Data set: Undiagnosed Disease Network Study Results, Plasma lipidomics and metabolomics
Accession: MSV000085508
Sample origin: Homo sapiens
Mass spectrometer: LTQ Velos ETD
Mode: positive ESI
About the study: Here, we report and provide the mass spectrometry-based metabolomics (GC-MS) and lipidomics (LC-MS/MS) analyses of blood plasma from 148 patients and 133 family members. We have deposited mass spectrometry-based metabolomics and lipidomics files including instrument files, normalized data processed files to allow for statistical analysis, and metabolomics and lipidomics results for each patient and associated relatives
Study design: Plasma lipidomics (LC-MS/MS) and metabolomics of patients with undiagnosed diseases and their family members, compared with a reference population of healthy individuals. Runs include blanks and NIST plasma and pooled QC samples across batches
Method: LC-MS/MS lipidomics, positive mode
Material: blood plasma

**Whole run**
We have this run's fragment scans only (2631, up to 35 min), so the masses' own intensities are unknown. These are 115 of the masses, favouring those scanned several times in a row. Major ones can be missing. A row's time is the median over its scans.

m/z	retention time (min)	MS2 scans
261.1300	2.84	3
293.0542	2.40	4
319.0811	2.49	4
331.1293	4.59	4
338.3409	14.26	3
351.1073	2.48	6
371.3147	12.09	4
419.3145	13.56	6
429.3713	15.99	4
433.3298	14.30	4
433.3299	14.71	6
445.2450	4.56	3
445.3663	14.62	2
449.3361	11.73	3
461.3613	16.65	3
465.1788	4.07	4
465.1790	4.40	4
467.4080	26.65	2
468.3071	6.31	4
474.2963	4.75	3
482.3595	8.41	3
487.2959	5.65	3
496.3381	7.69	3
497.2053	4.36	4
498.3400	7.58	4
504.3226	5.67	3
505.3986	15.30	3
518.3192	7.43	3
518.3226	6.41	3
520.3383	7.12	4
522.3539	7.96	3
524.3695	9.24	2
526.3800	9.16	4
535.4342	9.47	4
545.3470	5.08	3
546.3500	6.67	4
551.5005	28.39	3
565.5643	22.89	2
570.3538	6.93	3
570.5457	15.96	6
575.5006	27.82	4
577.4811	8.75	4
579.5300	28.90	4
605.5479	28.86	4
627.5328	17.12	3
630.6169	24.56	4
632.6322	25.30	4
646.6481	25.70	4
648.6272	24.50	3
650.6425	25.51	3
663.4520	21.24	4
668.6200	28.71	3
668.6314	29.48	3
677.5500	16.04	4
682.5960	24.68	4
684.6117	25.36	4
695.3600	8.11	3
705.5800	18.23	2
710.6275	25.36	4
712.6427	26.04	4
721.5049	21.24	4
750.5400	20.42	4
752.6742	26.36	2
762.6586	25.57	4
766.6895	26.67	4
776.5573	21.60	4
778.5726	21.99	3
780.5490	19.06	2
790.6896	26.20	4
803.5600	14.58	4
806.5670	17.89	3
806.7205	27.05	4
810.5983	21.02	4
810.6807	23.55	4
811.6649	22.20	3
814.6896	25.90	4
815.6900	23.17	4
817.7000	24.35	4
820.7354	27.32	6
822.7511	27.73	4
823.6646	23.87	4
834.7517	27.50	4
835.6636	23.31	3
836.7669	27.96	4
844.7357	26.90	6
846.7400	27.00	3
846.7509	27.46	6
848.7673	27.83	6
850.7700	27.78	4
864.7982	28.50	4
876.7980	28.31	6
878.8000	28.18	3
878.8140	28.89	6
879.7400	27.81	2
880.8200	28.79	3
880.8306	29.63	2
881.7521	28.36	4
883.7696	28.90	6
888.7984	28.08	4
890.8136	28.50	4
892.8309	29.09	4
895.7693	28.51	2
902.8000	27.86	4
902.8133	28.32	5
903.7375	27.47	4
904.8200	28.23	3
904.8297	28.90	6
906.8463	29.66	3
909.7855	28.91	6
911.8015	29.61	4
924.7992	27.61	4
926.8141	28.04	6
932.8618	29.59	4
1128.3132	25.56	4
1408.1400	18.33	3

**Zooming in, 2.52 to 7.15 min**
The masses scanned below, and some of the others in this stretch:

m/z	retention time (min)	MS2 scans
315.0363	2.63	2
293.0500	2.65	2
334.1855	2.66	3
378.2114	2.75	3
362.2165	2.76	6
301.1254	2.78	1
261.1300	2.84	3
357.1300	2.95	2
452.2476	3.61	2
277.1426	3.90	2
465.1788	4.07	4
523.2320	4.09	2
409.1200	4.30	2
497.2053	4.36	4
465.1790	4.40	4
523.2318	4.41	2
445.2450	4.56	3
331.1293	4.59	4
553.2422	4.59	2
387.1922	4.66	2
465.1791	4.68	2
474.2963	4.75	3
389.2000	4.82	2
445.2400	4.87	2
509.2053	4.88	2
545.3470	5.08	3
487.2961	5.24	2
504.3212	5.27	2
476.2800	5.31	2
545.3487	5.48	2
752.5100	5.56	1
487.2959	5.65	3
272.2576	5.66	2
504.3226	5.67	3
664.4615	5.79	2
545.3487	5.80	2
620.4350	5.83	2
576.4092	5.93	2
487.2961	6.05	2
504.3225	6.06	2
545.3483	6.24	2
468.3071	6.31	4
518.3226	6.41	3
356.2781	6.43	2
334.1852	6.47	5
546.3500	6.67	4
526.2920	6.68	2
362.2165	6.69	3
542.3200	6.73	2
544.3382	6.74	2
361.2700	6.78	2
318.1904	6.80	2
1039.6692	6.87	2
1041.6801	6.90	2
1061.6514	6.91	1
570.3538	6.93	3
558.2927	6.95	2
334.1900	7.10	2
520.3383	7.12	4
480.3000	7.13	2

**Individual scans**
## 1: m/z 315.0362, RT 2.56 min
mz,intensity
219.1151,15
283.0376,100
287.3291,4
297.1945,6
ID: Likely inorganic or metal-containing ion. A better scan would help confirm this.

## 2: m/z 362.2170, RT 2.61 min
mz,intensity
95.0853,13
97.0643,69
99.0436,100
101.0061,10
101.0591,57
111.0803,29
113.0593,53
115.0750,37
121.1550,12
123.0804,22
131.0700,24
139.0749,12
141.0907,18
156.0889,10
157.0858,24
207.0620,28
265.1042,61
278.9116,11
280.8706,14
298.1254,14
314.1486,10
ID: Ion C17H32NO7+, likely [M+NH4]+ of C17H28O7; structure open.
Assigned peaks:
- m/z 95.0853 C7H11+
- m/z 97.0643 C6H9O+
- m/z 99.0436 C5H7O2+
- m/z 101.0591 C5H9O2+
- m/z 111.0803 C7H11O+
- m/z 113.0593 C6H9O2+
- m/z 115.0750 C6H11O2+
- m/z 123.0804 C8H11O+
- m/z 131.0700 C6H11O3+
- m/z 139.0749 C8H11O2+
- m/z 141.0907 C8H13O2+
- m/z 157.0858 C8H13O3+

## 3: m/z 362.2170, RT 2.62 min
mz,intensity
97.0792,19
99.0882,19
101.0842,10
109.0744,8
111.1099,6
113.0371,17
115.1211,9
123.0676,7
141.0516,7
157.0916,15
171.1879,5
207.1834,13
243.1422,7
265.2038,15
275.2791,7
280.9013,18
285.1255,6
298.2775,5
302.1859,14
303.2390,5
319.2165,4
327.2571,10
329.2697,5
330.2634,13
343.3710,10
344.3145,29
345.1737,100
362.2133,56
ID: The ion is C17H32NO7+. A better scan would help confirm this.

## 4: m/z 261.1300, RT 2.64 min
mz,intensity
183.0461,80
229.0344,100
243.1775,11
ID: Ion formula probably C10H22NaO6+. Another ion of the same compound would help confirm this. Much of the strong signal is not assigned to this ion.

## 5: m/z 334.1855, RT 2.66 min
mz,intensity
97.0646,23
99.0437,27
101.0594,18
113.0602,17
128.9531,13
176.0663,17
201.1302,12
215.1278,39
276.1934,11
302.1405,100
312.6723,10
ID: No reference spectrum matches. No confident formula. Small ions: 113.0602 C6H9O2+, 101.0594 C5H9O2+, 99.0437 C5H7O2+, 97.0646 C6H9O+.

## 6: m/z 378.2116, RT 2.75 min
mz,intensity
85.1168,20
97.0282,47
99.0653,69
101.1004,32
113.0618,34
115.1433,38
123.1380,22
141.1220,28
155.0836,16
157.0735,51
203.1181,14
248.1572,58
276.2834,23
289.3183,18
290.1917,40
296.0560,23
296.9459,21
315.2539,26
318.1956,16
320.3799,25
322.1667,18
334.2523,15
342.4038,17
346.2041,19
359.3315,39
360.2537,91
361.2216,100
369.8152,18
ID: Ion formula probably C17H32NO8+. Another ion of the same compound would help confirm this.

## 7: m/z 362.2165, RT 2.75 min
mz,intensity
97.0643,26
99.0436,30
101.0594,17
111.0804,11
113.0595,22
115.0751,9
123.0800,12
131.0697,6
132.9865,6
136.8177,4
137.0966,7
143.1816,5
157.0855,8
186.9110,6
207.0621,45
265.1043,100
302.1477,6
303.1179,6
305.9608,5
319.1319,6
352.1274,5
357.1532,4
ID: The ion is C17H32NO7+. A better scan would help confirm this.

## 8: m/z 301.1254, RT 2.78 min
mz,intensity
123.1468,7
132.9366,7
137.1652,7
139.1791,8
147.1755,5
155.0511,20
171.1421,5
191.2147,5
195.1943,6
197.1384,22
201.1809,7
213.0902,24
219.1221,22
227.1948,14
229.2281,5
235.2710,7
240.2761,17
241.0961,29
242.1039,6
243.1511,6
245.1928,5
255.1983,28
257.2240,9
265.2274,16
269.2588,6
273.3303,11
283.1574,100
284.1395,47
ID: Ion formula probably C12H22NaO7+. Another ion of the same compound would help confirm this.

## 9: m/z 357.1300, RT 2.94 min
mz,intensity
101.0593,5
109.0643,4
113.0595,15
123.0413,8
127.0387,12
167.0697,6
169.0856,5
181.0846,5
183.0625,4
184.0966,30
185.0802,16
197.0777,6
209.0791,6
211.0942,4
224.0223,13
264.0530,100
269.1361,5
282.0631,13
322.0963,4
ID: Level 3: C12H21NO8S | [M+NH4]+ | topiramate or isomer | CC1(C)OC2COC3(COS(N)(=O)=O)OC(C)(C)OC3C2O1.
Assigned peaks:
- m/z 127.0387 C6H7O3+
- m/z 167.0697 C9H11O3+
- m/z 184.0966 C9H14NO3+
- m/z 185.0802 C9H13O4+
- m/z 224.0223 C6H10NO6S+ loss of C6H15NO2
- m/z 264.0530 C9H14NO6S+
- m/z 282.0631 C9H16NO7S+ loss of C3H9NO

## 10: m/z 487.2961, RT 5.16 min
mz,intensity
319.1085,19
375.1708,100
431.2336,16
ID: [M+H]+ of C29H43O4P; best candidate, uncertain: CC(C)(C)c1cc2c(c(C(C)(C)C)c1)OP(=O)(O)Oc1c(cc(C(C)(C)C)cc1C(C)(C)C)C2. Class: Organic phosphoric acids and derivatives.
Assigned peaks:
- m/z 319.1085 C17H20O4P+ loss of C12H24
- m/z 375.1708 C21H28O4P+ loss of C8H16
- m/z 431.2336 C25H36O4P+ loss of C4H8
Candidates for C29H43O4P [M+H]+, with the chance of each:
- CC(C)(C)c1cc2c(c(C(C)(C)C)c1)OP(=O)(O)Oc1c(cc(C(C)(C)C)cc1C(C)(C)C)C2: 0.54
- CC(C)(C)c1ccc2c(C(C)(C)C)c1Cc1c(C(C)(C)C)ccc(c1C(C)(C)C)OP(=O)(O)O2: 0.04
- COP1(=O)Oc2c(cc(C(C)(C)C)cc2C(C)(C)C)-c2cc(C(C)(C)C)cc(C(C)(C)C)c2O1: 0.04
- CC(C)(C)c1cc2c(c(C(C)(C)C)c1)Cc1c(cc(C(C)(C)C)cc1C(C)(C)C)OP(=O)(O)O2: 0.04
- other: 0.34

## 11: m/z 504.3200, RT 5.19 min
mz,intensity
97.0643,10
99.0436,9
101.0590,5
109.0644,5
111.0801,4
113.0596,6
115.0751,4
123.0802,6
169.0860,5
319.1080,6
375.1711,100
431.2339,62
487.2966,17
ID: Comes out with scan 10, and the two masses fit one molecule, C29H43O4P, as [M+H]+ there and [M+NH4]+ here. That would make the ion C29H47NO4P+.
Assigned peaks:
- m/z 97.0643 C6H9O+
- m/z 109.0644 C7H9O+
- m/z 111.0801 C7H11O+
- m/z 123.0802 C8H11O+
- m/z 319.1080 C17H20O4P+ loss of C12H27N
- m/z 375.1711 C21H28O4P+ loss of C8H19N
- m/z 431.2339 C25H36O4P+ loss of C4H11N
- m/z 487.2966 C29H44O4P+ loss of NH3

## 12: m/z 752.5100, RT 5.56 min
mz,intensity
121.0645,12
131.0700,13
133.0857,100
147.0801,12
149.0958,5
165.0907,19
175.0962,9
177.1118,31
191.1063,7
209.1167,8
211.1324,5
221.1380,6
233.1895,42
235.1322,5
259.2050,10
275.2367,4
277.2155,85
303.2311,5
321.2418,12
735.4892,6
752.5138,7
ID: Ion C38H74NO13+, likely [M+NH4]+ of C38H70O13; structure open.
Assigned peaks:
- m/z 121.0645 C8H9O+
- m/z 131.0700 C6H11O3+
- m/z 133.0857 C6H13O3+
- m/z 147.0801 C10H11O+
- m/z 149.0958 C10H13O+
- m/z 165.0907 C10H13O2+
- m/z 175.0962 C8H15O4+
- m/z 177.1118 C8H17O4+
- m/z 191.1063 C12H15O2+
- m/z 209.1167 C12H17O3+
- m/z 211.1324 C12H19O3+
- m/z 221.1380 C10H21O5+
- m/z 233.1895 C16H25O+
- m/z 235.1322 C14H19O3+
- m/z 259.2050 C18H27O+
- m/z 275.2367 C19H31O+
- m/z 277.2155 C18H29O2+
- m/z 303.2311 C20H31O2+
- m/z 321.2418 C20H33O3+
- m/z 735.4892 C38H71O13+ loss of NH3
- m/z 752.5138 C38H74NO13+ (precursor)
Candidates for C38H70O13 [M+NH4]+, with the chance of each:
- CC(C)(C)CC(C)(C)c1ccc(OCCOCCOCCOCCOCCOCCOCCOCCOCCOCCOCCOCCO)cc1: 0.48
- CCCCCCCCc1ccc(OCCOCCOCCOCCOCCOCCOCCOCCOCCOCCOCCOCCO)cc1: 0.12
- other: 0.40

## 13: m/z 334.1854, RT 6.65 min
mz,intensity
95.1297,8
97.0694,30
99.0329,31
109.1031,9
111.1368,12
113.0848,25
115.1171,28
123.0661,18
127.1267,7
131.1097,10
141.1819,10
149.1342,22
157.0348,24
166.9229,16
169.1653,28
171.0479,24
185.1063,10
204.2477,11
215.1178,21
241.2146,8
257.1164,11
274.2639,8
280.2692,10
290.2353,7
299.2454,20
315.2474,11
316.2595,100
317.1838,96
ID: The ion is C15H28NO7+. A better scan would help confirm this.

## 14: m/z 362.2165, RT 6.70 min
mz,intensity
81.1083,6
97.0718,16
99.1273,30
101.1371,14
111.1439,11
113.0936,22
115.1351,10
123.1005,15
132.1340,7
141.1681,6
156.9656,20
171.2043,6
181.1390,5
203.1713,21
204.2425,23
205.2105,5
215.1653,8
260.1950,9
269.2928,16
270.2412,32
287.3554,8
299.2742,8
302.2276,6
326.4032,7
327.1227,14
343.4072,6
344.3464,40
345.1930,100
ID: The ion is C17H32NO7+. A better scan would help confirm this.

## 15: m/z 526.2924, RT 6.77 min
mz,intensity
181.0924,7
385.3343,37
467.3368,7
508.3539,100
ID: Ion formula probably C27H45NO7P+. A better scan would help confirm this.

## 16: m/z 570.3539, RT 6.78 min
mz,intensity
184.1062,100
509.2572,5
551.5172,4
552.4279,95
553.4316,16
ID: Ion formula probably C30H53NO7P+. A better scan would help confirm this. Much of the strong signal is not assigned to this ion.

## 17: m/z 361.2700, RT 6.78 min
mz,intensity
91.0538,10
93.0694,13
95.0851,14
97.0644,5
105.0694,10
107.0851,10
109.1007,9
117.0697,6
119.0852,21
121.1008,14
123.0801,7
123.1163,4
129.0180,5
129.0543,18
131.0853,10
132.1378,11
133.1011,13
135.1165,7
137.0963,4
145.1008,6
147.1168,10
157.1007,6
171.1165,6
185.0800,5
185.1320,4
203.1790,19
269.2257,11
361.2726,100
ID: Ion formula probably C23H37O3+.
Assigned peaks:
- m/z 91.0538 C7H7+
- m/z 93.0694 C7H9+
- m/z 95.0851 C7H11+
- m/z 97.0644 C6H9O+
- m/z 105.0694 C8H9+
- m/z 107.0851 C8H11+
- m/z 109.1007 C8H13+
- m/z 117.0697 C9H9+
- m/z 119.0852 C9H11+
- m/z 121.1008 C9H13+
- m/z 123.0801 C8H11O+
- m/z 123.1163 C9H15+
- m/z 129.0543 C6H9O3+
- m/z 131.0853 C10H11+
- m/z 133.1011 C10H13+
- m/z 135.1165 C10H15+
- m/z 137.0963 C9H13O+
- m/z 145.1008 C11H13+
- m/z 147.1168 C11H15+
- m/z 157.1007 C12H13+
- m/z 171.1165 C13H15+ loss of C10H22O3
- m/z 185.1320 C14H17+ loss of C9H20O3
- m/z 203.1790 C15H23+ loss of C8H14O3
- m/z 269.2257 C20H29+ loss of C3H8O3
- m/z 361.2726 C23H37O3+ (precursor)

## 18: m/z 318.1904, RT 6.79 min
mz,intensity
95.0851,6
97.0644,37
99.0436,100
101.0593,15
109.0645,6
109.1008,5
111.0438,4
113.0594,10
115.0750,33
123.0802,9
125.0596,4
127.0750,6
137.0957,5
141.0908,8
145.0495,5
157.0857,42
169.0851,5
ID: Ion C15H28NO6+, likely [M+NH4]+ of C15H24O6; structure open.
Assigned peaks:
- m/z 95.0851 C7H11+
- m/z 97.0644 C6H9O+
- m/z 99.0436 C5H7O2+
- m/z 101.0593 C5H9O2+
- m/z 109.0645 C7H9O+
- m/z 109.1008 C8H13+
- m/z 111.0438 C6H7O2+
- m/z 113.0594 C6H9O2+
- m/z 115.0750 C6H11O2+
- m/z 123.0802 C8H11O+ loss of C7H17NO5
- m/z 125.0596 C7H9O2+ loss of C8H19NO4
- m/z 127.0750 C7H11O2+ loss of C8H17NO4
- m/z 137.0957 C9H13O+ loss of C6H15NO5
- m/z 141.0908 C8H13O2+ loss of C7H15NO4
- m/z 145.0495 C6H9O4+ loss of C9H19NO2
- m/z 157.0857 C8H13O3+ loss of C7H15NO3
- m/z 169.0851 C9H13O3+ loss of C6H15NO3
Candidates for C15H24O6 [M+NH4]+, with the chance of each:
- CC=COC1C(C2COC(C)(C)O2)OC2OC(C)(C)OC21: 0.11
- other: 0.89

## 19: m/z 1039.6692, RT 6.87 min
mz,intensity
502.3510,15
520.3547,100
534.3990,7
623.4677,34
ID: Ion formula probably C52H101N2O14P2+. A better scan would help confirm this. Much of the strong signal is not assigned to this ion.

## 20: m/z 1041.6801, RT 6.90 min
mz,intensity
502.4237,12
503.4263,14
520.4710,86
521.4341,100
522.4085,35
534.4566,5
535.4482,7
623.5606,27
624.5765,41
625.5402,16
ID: Ion formula probably C52H101N2O14P2+. The selected precursor is its M+2 isotope peak.

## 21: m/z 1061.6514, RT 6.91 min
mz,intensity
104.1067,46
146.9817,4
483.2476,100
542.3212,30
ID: The ion is C52H100N2NaO14P2+. Class: Glycerophospholipids.
Assigned peaks:
- m/z 104.1067 C5H14NO+
- m/z 146.9817 C2H5NaO4P+

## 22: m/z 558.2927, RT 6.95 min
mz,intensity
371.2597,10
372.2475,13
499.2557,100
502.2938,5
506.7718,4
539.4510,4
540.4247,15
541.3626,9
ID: Ion formula probably C26H50KNO7P+. Another ion of the same compound would help confirm this.
Assigned peaks:
- m/z 499.2557 C24H45KO6P+ loss of C2H5NO

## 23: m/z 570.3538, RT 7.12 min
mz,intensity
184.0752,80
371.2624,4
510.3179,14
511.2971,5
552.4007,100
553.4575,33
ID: The ion is C30H53NO7P+. A better scan would help confirm this. Much of the strong signal is not assigned to this ion.

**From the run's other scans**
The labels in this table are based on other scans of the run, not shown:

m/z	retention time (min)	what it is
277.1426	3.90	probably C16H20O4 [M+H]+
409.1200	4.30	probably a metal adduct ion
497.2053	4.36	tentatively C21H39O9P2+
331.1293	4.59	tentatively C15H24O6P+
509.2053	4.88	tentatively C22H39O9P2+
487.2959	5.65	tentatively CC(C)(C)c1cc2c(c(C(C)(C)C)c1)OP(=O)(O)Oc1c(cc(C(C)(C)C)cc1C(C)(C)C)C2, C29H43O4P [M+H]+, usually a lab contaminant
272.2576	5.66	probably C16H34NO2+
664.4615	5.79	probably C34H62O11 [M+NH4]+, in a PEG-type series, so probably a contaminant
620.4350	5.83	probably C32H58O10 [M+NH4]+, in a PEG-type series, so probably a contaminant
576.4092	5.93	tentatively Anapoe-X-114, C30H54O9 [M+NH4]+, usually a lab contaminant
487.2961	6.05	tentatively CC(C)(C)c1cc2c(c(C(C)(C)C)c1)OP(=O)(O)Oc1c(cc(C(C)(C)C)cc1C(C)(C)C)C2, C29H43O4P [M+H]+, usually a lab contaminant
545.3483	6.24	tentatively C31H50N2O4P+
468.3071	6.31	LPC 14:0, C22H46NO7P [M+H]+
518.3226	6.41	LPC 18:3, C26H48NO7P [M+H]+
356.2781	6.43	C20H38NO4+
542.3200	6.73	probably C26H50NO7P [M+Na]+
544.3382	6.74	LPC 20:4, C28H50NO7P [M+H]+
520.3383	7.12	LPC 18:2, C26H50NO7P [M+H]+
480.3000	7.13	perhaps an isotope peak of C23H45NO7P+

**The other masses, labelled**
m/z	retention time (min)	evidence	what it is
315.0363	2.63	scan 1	probably an inorganic or metal-containing ion
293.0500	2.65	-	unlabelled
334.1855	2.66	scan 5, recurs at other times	unlabelled (perhaps background, or a peak's tail)
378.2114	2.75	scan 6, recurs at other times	tentatively C17H32NO8+ (perhaps background, or a peak's tail)
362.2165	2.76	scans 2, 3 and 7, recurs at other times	probably C17H28O7 [M+NH4]+ (perhaps background, or a peak's tail)
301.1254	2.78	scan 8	tentatively C12H22NaO7+
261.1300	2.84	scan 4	tentatively C10H22NaO6+ (the spectrum may be mixed)
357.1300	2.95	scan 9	tentatively topiramate or an isomer, C12H21NO8S [M+NH4]+
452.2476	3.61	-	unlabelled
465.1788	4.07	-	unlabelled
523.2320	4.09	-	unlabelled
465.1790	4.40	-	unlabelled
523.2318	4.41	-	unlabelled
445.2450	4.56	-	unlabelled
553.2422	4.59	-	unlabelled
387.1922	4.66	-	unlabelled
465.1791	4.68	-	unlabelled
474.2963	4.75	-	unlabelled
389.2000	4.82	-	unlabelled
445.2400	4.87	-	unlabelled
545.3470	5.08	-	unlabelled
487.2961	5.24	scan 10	tentatively CC(C)(C)c1cc2c(c(C(C)(C)C)c1)OP(=O)(O)Oc1c(cc(C(C)(C)C)cc1C(C)(C)C)C2, C29H43O4P [M+H]+, usually a lab contaminant
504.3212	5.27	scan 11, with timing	probably [M+NH4]+ of the molecule that gives 487.2961 (C29H43O4P), usually a lab contaminant
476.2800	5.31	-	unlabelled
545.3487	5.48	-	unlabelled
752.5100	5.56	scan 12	probably C38H70O13 [M+NH4]+
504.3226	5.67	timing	probably [M+NH4]+ of the molecule that gives 487.2959 (C29H43O4P), usually a lab contaminant
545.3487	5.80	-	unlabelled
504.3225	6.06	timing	probably [M+NH4]+ of the molecule that gives 487.2961 (C29H43O4P), usually a lab contaminant
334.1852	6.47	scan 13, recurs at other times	probably C15H28NO7+ (perhaps background, or a peak's tail)
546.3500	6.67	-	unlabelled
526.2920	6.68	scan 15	tentatively C27H45NO7P+
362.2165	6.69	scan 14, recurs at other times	probably C17H32NO7+ (perhaps background, or a peak's tail)
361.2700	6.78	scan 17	tentatively C23H37O3+
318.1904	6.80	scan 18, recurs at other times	probably C15H24O6 [M+NH4]+ (perhaps background, or a peak's tail)
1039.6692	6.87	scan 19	tentatively C52H101N2O14P2+ (the spectrum may be mixed)
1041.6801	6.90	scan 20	perhaps an isotope peak of C52H101N2O14P2+
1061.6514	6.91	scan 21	C52H100N2NaO14P2+
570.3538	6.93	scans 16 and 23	tentatively C30H53NO7P+ (the spectrum may be mixed)
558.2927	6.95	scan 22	tentatively C26H50KNO7P+
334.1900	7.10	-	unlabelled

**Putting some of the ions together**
- At 5.24 min, 2 masses probably come from one molecule, tentatively CC(C)(C)c1cc2c(c(C(C)(C)C)c1)OP(=O)(O)Oc1c(cc(C(C)(C)C)cc1C(C)(C)C)C2 (C29H43O4P), usually a lab contaminant: 487.2961 [M+H]+ and 504.3212 [M+NH4]+.
- At 5.65 min, 2 masses probably come from one molecule, tentatively CC(C)(C)c1cc2c(c(C(C)(C)C)c1)OP(=O)(O)Oc1c(cc(C(C)(C)C)cc1C(C)(C)C)C2 (C29H43O4P), usually a lab contaminant: 487.2959 [M+H]+ and 504.3226 [M+NH4]+.
- At 6.05 min, 2 masses probably come from one molecule, tentatively CC(C)(C)c1cc2c(c(C(C)(C)C)c1)OP(=O)(O)Oc1c(cc(C(C)(C)C)cc1C(C)(C)C)C2 (C29H43O4P), usually a lab contaminant: 487.2961 [M+H]+ and 504.3225 [M+NH4]+.